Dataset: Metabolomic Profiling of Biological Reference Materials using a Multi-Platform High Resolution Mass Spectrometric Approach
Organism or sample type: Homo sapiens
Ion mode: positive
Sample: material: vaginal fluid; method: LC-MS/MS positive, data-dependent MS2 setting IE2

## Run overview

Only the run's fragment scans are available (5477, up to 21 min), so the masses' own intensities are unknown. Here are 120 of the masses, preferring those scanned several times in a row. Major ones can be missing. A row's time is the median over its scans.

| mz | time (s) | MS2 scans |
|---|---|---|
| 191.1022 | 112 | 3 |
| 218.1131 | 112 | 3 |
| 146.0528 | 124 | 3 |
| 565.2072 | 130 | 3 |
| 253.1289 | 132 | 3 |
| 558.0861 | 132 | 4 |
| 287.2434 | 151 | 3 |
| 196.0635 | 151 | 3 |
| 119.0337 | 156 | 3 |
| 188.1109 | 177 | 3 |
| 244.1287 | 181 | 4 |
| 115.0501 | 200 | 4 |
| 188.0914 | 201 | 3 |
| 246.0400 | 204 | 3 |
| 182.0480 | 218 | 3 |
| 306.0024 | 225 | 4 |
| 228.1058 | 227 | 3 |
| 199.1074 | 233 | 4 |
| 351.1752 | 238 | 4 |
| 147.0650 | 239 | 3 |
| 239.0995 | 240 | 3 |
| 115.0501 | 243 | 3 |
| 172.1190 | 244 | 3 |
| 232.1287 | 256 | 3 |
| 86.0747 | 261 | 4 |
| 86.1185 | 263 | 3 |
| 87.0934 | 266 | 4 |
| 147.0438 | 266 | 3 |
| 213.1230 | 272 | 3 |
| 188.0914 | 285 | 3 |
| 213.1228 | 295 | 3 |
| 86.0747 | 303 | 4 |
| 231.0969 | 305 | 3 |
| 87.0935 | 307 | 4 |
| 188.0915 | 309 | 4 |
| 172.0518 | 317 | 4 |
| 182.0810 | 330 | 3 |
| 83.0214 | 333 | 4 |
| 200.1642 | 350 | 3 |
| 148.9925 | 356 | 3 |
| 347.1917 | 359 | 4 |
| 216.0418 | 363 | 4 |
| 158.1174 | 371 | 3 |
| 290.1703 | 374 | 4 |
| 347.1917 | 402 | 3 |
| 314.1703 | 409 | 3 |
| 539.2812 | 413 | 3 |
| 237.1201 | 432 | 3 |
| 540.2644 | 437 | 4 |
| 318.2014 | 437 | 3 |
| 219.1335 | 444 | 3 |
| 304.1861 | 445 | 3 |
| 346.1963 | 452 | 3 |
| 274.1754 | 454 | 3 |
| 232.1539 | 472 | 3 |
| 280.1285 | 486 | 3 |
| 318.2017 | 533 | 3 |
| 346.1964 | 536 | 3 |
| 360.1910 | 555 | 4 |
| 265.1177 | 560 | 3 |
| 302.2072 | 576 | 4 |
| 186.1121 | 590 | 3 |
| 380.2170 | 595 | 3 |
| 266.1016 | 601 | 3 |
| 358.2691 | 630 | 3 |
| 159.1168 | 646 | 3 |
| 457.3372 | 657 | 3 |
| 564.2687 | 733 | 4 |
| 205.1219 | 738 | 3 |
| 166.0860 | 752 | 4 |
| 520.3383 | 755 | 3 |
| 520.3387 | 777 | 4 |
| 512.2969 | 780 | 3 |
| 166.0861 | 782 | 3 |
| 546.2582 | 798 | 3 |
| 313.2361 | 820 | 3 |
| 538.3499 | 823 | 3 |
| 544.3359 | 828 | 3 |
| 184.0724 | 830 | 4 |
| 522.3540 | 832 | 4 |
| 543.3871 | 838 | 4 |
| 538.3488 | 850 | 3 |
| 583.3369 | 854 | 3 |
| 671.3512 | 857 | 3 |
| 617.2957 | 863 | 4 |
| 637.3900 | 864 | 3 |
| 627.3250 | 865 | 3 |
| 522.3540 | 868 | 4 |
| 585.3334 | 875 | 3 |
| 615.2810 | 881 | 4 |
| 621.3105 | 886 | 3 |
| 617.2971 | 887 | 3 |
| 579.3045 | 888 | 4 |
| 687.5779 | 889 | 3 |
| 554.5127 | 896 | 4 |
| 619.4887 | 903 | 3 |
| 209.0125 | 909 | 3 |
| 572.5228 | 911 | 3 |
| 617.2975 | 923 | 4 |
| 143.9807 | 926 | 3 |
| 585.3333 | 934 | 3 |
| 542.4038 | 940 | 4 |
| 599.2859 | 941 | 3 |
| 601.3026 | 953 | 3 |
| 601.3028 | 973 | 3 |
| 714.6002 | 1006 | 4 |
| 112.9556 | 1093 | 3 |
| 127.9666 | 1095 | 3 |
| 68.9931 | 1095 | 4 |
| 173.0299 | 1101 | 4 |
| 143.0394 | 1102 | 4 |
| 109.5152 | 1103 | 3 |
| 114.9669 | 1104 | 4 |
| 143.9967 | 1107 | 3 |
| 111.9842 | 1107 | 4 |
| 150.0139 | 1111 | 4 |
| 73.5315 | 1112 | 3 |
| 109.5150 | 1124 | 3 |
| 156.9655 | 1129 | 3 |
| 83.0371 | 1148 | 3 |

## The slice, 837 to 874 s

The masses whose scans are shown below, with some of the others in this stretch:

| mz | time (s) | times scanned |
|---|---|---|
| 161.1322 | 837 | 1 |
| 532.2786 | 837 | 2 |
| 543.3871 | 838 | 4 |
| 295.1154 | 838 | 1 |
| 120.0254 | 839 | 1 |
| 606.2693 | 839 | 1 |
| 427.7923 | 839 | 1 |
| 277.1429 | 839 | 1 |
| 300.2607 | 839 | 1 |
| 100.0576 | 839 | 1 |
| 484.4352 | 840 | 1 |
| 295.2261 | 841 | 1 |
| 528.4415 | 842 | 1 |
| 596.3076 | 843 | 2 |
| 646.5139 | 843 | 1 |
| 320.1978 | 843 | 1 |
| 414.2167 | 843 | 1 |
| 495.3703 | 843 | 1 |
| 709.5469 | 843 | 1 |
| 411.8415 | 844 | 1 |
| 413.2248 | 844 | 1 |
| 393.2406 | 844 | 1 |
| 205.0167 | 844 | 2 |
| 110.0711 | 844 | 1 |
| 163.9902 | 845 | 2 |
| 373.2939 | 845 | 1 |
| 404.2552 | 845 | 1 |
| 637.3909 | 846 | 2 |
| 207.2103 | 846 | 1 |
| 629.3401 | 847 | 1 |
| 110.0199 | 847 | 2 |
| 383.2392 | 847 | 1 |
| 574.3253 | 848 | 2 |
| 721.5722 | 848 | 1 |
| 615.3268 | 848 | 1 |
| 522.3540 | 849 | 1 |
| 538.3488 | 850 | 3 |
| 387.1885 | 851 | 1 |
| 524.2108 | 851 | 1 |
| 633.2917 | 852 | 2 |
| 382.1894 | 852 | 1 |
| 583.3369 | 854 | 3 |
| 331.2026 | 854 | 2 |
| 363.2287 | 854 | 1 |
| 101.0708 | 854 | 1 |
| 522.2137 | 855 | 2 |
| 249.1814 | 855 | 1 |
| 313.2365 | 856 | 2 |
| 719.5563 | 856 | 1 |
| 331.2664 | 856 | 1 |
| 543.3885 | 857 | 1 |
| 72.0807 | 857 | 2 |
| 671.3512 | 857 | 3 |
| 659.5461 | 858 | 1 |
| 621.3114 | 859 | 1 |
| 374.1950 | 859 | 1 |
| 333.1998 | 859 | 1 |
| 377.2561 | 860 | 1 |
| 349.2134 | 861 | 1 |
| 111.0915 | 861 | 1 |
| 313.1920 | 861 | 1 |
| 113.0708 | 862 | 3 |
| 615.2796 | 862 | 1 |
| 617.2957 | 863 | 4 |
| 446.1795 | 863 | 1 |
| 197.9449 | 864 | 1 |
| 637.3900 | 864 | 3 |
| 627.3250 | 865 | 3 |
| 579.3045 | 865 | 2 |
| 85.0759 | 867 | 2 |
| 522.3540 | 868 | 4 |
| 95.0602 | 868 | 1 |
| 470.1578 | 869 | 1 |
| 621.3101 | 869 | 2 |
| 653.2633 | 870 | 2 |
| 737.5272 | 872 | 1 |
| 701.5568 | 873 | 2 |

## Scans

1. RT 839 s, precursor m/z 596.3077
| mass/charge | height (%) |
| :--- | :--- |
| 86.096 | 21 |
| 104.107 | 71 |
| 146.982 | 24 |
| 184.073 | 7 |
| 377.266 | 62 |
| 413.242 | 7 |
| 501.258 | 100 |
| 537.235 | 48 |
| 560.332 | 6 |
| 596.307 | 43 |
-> Mass differences fit C3H9N to 537.235. Ion formula probably C26H53ClNNaO8P+. This ion alone may not settle the call.

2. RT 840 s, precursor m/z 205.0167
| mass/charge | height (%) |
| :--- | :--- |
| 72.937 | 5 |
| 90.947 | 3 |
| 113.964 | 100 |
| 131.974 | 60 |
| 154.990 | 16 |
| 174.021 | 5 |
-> Reads as inorganic or metal-containing ion.

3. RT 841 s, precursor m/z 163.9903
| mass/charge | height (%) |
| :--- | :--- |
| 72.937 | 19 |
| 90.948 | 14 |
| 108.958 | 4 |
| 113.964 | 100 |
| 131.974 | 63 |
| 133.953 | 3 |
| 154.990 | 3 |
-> Reads as inorganic or metal-containing ion.

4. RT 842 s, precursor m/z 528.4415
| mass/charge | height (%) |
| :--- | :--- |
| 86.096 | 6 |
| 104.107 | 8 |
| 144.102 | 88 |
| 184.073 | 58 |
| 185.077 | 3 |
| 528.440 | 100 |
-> By mass alone: 144.102 C7H14NO2+, 104.107 C5H14NO+, 86.096 C5H12N+.

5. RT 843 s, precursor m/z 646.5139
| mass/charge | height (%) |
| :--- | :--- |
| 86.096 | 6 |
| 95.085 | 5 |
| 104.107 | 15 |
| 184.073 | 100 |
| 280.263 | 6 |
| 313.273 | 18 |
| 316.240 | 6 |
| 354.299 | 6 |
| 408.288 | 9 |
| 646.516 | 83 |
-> A weak lead: PC O-28:0, C36H74NO7P, [M+H-H2O]+.

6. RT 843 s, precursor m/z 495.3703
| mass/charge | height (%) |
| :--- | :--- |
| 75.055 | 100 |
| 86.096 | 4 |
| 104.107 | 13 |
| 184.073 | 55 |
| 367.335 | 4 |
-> By mass alone: 104.107 C5H14NO+, 75.055 C2H7N2O+.

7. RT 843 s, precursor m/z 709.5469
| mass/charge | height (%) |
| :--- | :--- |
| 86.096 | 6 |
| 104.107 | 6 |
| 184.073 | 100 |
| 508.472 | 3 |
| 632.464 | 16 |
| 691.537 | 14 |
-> Mass differences fit H2O to 691.537. A weak lead: PC 29:0, C37H74NO8P, [M+NH4]+.

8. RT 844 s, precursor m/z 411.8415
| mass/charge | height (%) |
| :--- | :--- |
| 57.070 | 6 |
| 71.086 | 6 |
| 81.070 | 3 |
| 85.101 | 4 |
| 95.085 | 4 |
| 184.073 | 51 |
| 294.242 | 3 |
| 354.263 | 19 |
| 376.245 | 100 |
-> By mass alone: 71.086 C5H11+, 57.070 C4H9+.

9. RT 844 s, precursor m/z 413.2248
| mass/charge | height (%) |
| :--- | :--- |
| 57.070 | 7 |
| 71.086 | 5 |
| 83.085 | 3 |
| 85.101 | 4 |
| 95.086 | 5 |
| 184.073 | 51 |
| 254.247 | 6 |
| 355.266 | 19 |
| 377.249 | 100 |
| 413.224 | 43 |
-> Mass differences fit HCl to 377.249. By mass alone: 71.086 C5H11+, 57.070 C4H9+.

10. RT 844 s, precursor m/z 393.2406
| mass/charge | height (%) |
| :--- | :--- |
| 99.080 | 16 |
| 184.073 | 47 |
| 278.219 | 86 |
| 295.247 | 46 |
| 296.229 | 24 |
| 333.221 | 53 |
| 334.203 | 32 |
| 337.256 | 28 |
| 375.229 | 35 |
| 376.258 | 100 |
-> Mass differences fit C2H4O2 to 333.221. By mass alone: 99.080 C6H11O+.

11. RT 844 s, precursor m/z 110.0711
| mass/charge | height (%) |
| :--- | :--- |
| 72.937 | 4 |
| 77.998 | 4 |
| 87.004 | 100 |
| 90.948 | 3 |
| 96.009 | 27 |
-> Ion formula probably C5H8N3+. May be an in-source fragment. Some main peaks are unassigned, so the spectrum may be mixed.

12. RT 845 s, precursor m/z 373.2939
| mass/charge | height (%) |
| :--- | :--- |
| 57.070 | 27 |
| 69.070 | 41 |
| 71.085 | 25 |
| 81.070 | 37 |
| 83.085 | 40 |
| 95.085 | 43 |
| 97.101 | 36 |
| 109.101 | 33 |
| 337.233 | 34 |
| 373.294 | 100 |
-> By mass alone: 97.101 C7H13+, 95.085 C7H11+, 83.085 C6H11+, 81.070 C6H9+, 69.070 C5H9+.

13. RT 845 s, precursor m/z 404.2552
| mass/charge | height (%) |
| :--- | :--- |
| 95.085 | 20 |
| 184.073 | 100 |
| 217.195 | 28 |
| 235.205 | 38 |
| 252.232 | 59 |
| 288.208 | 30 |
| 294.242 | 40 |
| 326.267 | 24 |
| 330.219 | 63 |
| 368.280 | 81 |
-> Mass differences fit HCl to 368.280. By mass alone: 95.085 C7H11+.

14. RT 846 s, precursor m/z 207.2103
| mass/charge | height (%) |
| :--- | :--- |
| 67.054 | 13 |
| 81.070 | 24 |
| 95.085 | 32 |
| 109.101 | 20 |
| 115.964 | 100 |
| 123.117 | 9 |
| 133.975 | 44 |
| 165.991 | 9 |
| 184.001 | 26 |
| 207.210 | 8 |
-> Ion formula C15H27+; adduct and structure open. Some main peaks are unassigned, so the spectrum may be mixed.

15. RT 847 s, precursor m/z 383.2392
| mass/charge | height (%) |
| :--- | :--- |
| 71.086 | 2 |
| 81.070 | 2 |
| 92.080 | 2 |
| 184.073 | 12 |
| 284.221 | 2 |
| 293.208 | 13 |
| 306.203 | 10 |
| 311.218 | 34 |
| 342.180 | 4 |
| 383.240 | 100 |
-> By mass alone: 81.070 C6H9+, 71.086 C5H11+.

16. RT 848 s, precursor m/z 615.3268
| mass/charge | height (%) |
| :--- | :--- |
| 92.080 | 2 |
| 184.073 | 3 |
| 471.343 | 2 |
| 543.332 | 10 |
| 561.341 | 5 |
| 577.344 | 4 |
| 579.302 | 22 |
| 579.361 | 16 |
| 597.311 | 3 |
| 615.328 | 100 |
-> Unassigned.

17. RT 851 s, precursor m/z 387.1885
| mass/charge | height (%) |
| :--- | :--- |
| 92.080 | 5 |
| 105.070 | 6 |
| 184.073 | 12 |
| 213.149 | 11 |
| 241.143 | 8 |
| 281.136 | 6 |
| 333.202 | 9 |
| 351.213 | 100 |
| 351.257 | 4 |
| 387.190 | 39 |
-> Mass differences fit HCl to 351.213. By mass alone: 105.070 C8H9+.

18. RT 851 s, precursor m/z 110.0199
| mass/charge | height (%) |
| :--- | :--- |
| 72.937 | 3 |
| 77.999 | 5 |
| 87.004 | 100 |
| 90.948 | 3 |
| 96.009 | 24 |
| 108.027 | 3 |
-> Reads as inorganic or metal-containing ion.

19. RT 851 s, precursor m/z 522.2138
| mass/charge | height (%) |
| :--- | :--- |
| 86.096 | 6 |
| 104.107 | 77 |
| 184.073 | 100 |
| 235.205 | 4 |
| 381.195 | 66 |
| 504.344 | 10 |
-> By mass alone: 104.107 C5H14NO+, 86.096 C5H12N+. Often a marker: 104.107 (choline); isomers are possible. Ranked ion formulas (unconfirmed): C26H36NO8S+, score 0.60.

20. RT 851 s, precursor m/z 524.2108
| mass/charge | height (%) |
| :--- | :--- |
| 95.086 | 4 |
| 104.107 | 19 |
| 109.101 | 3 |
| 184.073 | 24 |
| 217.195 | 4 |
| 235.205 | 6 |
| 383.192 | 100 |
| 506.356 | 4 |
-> By mass alone: 104.107 C5H14NO+. Often a marker: 104.107 (choline); isomers are possible. Ranked ion formulas (unconfirmed): C25H34NO11+, score 0.69.

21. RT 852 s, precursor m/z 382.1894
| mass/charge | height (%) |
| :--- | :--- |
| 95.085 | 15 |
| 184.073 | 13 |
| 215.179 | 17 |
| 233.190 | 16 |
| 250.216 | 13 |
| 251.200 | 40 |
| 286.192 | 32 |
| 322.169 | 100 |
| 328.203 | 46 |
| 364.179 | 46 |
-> Mass differences fit H2O to 364.179, C2H4O2 to 322.169. By mass alone: 95.085 C7H11+.

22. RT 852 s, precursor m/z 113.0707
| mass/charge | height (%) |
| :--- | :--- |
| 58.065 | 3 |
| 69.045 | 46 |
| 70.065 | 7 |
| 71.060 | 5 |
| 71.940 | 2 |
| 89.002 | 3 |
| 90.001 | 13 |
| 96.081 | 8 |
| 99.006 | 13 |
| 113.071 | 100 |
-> Mass differences fit C2H2O to 71.060, HNCO to 70.065. Ion C5H9N2O+, likely [M+H]+ of C5H8N2O; structure open.
Possible structures for C5H8N2O [M+H]+ (probability): OCCn1ccnc1 0.45 | something else 0.55

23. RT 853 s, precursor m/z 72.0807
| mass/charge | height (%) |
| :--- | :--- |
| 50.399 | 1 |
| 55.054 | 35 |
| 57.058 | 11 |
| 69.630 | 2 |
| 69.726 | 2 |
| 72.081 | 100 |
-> Mass differences fit NH3 to 55.054. Ion formula C4H10N+; adduct and structure open.

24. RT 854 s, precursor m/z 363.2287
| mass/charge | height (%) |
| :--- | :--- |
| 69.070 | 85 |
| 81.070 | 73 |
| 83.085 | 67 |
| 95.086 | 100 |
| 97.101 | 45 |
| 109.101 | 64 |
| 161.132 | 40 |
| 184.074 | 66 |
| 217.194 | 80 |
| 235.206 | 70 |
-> By mass alone: 109.101 C8H13+, 95.086 C7H11+, 83.085 C6H11+, 81.070 C6H9+, 69.070 C5H9+. Ranked ion formulas (unconfirmed): C18H36O5P+, score 0.54. If right, neutral C18H35O5P, [M+H]+.

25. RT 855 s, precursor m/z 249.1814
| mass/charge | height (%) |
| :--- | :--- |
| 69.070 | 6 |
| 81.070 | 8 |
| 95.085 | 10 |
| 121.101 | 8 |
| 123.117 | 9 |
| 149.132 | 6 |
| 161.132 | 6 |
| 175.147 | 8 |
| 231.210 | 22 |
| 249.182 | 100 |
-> By mass alone: 123.117 C9H15+, 95.085 C7H11+, 81.070 C6H9+, 69.070 C5H9+.

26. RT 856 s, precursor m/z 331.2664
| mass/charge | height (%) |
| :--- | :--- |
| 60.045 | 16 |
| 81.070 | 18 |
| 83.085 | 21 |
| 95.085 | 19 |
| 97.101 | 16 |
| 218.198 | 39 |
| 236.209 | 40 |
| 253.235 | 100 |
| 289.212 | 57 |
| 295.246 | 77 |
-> Mass differences fit 2 H2O to 295.246. By mass alone: 97.101 C7H13+, 95.085 C7H11+, 83.085 C6H11+, 81.070 C6H9+, 60.045 C2H6NO+.

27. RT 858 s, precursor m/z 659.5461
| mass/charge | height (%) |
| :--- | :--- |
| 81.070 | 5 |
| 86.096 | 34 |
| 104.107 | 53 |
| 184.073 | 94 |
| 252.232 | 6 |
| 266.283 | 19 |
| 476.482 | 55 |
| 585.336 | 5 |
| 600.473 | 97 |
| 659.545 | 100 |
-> Mass differences fit C3H9N to 600.473. By mass alone: 104.107 C5H14NO+, 86.096 C5H12N+, 81.070 C6H9+. Often a marker: 104.107 (choline); isomers are possible. Ranked ion formulas (unconfirmed): C37H76N2O5P+, score 0.12.

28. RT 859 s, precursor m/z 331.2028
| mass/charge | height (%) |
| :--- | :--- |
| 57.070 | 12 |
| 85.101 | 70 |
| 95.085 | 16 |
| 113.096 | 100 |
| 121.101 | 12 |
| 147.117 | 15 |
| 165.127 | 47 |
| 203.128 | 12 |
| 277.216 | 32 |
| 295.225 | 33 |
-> By mass alone: 165.127 C11H17O+, 147.117 C11H15+, 113.096 C7H13O+, 95.085 C7H11+, 85.101 C6H13+. Ranked ion formulas (unconfirmed): C19H32KO2+, score 0.12.

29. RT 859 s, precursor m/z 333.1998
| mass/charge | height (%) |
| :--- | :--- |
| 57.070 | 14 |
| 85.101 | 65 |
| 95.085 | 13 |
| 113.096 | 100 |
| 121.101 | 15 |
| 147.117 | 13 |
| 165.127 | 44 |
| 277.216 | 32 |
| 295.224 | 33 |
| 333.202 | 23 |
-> By mass alone: 165.127 C11H17O+, 121.101 C9H13+, 113.096 C7H13O+, 85.101 C6H13+, 57.070 C4H9+.

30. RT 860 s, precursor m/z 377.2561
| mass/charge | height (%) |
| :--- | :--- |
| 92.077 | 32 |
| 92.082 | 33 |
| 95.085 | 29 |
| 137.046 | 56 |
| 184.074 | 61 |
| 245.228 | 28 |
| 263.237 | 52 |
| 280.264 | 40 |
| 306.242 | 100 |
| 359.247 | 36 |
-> By mass alone: 137.046 C5H5N4O+, 95.085 C7H11+.

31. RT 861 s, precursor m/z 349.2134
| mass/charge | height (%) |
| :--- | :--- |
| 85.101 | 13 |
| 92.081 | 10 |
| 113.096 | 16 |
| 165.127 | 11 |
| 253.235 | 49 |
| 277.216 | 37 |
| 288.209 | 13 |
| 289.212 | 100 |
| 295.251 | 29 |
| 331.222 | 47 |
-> By mass alone: 165.127 C11H17O+, 113.096 C7H13O+, 85.101 C6H13+.

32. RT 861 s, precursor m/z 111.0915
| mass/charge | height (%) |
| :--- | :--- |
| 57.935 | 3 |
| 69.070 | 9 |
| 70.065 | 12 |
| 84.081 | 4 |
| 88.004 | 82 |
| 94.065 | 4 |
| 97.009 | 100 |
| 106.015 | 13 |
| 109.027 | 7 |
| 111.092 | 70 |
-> Ion formula C6H11N2+; adduct and structure open. A better scan would help confirm this. Some main peaks are unassigned, so the spectrum may be mixed.

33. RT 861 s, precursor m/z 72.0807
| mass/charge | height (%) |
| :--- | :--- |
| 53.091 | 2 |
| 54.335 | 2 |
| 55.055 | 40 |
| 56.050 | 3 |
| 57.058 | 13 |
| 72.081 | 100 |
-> Mass differences fit NH3 to 55.055. Ion formula probably C4H10N+.

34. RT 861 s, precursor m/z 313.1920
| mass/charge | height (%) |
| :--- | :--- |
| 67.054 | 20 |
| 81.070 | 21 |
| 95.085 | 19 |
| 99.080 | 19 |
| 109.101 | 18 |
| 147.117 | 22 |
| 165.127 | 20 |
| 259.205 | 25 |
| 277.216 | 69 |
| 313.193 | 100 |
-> Mass differences fit HCl to 277.216. By mass alone: 165.127 C11H17O+, 147.117 C11H15+, 95.085 C7H11+, 81.070 C6H9+, 67.054 C5H7+.

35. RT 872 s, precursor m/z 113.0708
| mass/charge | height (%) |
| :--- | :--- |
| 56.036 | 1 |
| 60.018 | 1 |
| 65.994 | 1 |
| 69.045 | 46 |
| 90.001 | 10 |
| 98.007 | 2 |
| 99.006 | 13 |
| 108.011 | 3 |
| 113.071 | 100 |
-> Ion C5H9N2O+, likely [M+H]+ of C5H8N2O; structure open.
Possible structures for C5H8N2O [M+H]+ (probability): OCCn1ccnc1 0.45 | something else 0.55

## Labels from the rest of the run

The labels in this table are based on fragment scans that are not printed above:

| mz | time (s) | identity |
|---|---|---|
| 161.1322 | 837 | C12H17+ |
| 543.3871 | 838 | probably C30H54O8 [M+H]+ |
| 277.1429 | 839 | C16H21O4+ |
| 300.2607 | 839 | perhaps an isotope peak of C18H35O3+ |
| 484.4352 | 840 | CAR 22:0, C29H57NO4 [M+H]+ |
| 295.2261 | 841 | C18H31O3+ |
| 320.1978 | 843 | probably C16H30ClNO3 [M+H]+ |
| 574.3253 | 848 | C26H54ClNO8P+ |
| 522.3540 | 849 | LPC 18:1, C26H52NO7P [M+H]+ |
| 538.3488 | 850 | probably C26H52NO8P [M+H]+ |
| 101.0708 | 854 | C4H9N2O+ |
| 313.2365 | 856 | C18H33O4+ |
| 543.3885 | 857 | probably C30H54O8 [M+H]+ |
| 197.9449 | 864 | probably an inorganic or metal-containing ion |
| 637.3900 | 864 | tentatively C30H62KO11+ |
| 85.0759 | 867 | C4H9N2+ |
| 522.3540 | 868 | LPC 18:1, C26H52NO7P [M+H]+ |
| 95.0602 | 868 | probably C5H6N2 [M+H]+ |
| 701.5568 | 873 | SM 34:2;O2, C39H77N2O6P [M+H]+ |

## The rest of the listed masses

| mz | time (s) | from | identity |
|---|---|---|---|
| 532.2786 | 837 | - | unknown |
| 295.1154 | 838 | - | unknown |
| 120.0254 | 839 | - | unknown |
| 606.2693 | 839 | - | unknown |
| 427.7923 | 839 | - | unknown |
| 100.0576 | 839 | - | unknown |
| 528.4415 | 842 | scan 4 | unknown |
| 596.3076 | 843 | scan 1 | tentatively C26H53ClNNaO8P+ |
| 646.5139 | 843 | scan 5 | tentatively PC O-28:0, C36H74NO7P [M+H-H2O]+ |
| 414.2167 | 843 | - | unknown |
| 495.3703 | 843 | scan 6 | unknown |
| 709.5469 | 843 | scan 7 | tentatively PC 29:0, C37H74NO8P [M+NH4]+ |
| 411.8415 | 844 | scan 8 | unknown |
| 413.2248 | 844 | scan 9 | unknown |
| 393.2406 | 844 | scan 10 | unknown |
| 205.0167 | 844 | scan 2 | probably an inorganic or metal-containing ion |
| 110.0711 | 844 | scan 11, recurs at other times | tentatively C5H8N3+ (the spectrum may be mixed) (perhaps background, or a peak's tail) |
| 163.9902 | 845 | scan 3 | probably an inorganic or metal-containing ion |
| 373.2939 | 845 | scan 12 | unknown |
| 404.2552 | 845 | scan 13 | unknown |
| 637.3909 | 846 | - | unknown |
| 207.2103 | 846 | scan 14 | probably C15H27+ (the spectrum may be mixed) |
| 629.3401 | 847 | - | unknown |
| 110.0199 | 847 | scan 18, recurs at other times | probably an inorganic or metal-containing ion (perhaps background, or a peak's tail) |
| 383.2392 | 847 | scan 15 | unknown |
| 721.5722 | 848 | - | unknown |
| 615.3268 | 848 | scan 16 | unknown |
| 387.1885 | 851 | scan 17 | unknown |
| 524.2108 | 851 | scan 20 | unknown |
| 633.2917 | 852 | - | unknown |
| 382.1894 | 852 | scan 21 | unknown |
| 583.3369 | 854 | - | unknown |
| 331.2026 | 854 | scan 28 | unknown |
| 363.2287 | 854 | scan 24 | unknown |
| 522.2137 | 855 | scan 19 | unknown |
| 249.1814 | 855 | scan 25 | unknown |
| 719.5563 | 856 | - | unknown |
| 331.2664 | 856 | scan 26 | unknown |
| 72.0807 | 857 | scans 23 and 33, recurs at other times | C4H10N+ (perhaps background, or a peak's tail) |
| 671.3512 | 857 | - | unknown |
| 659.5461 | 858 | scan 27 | unknown |
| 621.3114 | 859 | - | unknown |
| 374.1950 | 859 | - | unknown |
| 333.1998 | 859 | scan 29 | unknown |
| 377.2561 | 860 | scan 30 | unknown |
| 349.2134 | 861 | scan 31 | unknown |
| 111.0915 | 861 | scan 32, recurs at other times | probably C6H11N2+ (the spectrum may be mixed) (perhaps background, or a peak's tail) |
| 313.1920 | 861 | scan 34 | unknown |
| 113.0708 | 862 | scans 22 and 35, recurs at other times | probably C5H8N2O [M+H]+ (perhaps background, or a peak's tail) |
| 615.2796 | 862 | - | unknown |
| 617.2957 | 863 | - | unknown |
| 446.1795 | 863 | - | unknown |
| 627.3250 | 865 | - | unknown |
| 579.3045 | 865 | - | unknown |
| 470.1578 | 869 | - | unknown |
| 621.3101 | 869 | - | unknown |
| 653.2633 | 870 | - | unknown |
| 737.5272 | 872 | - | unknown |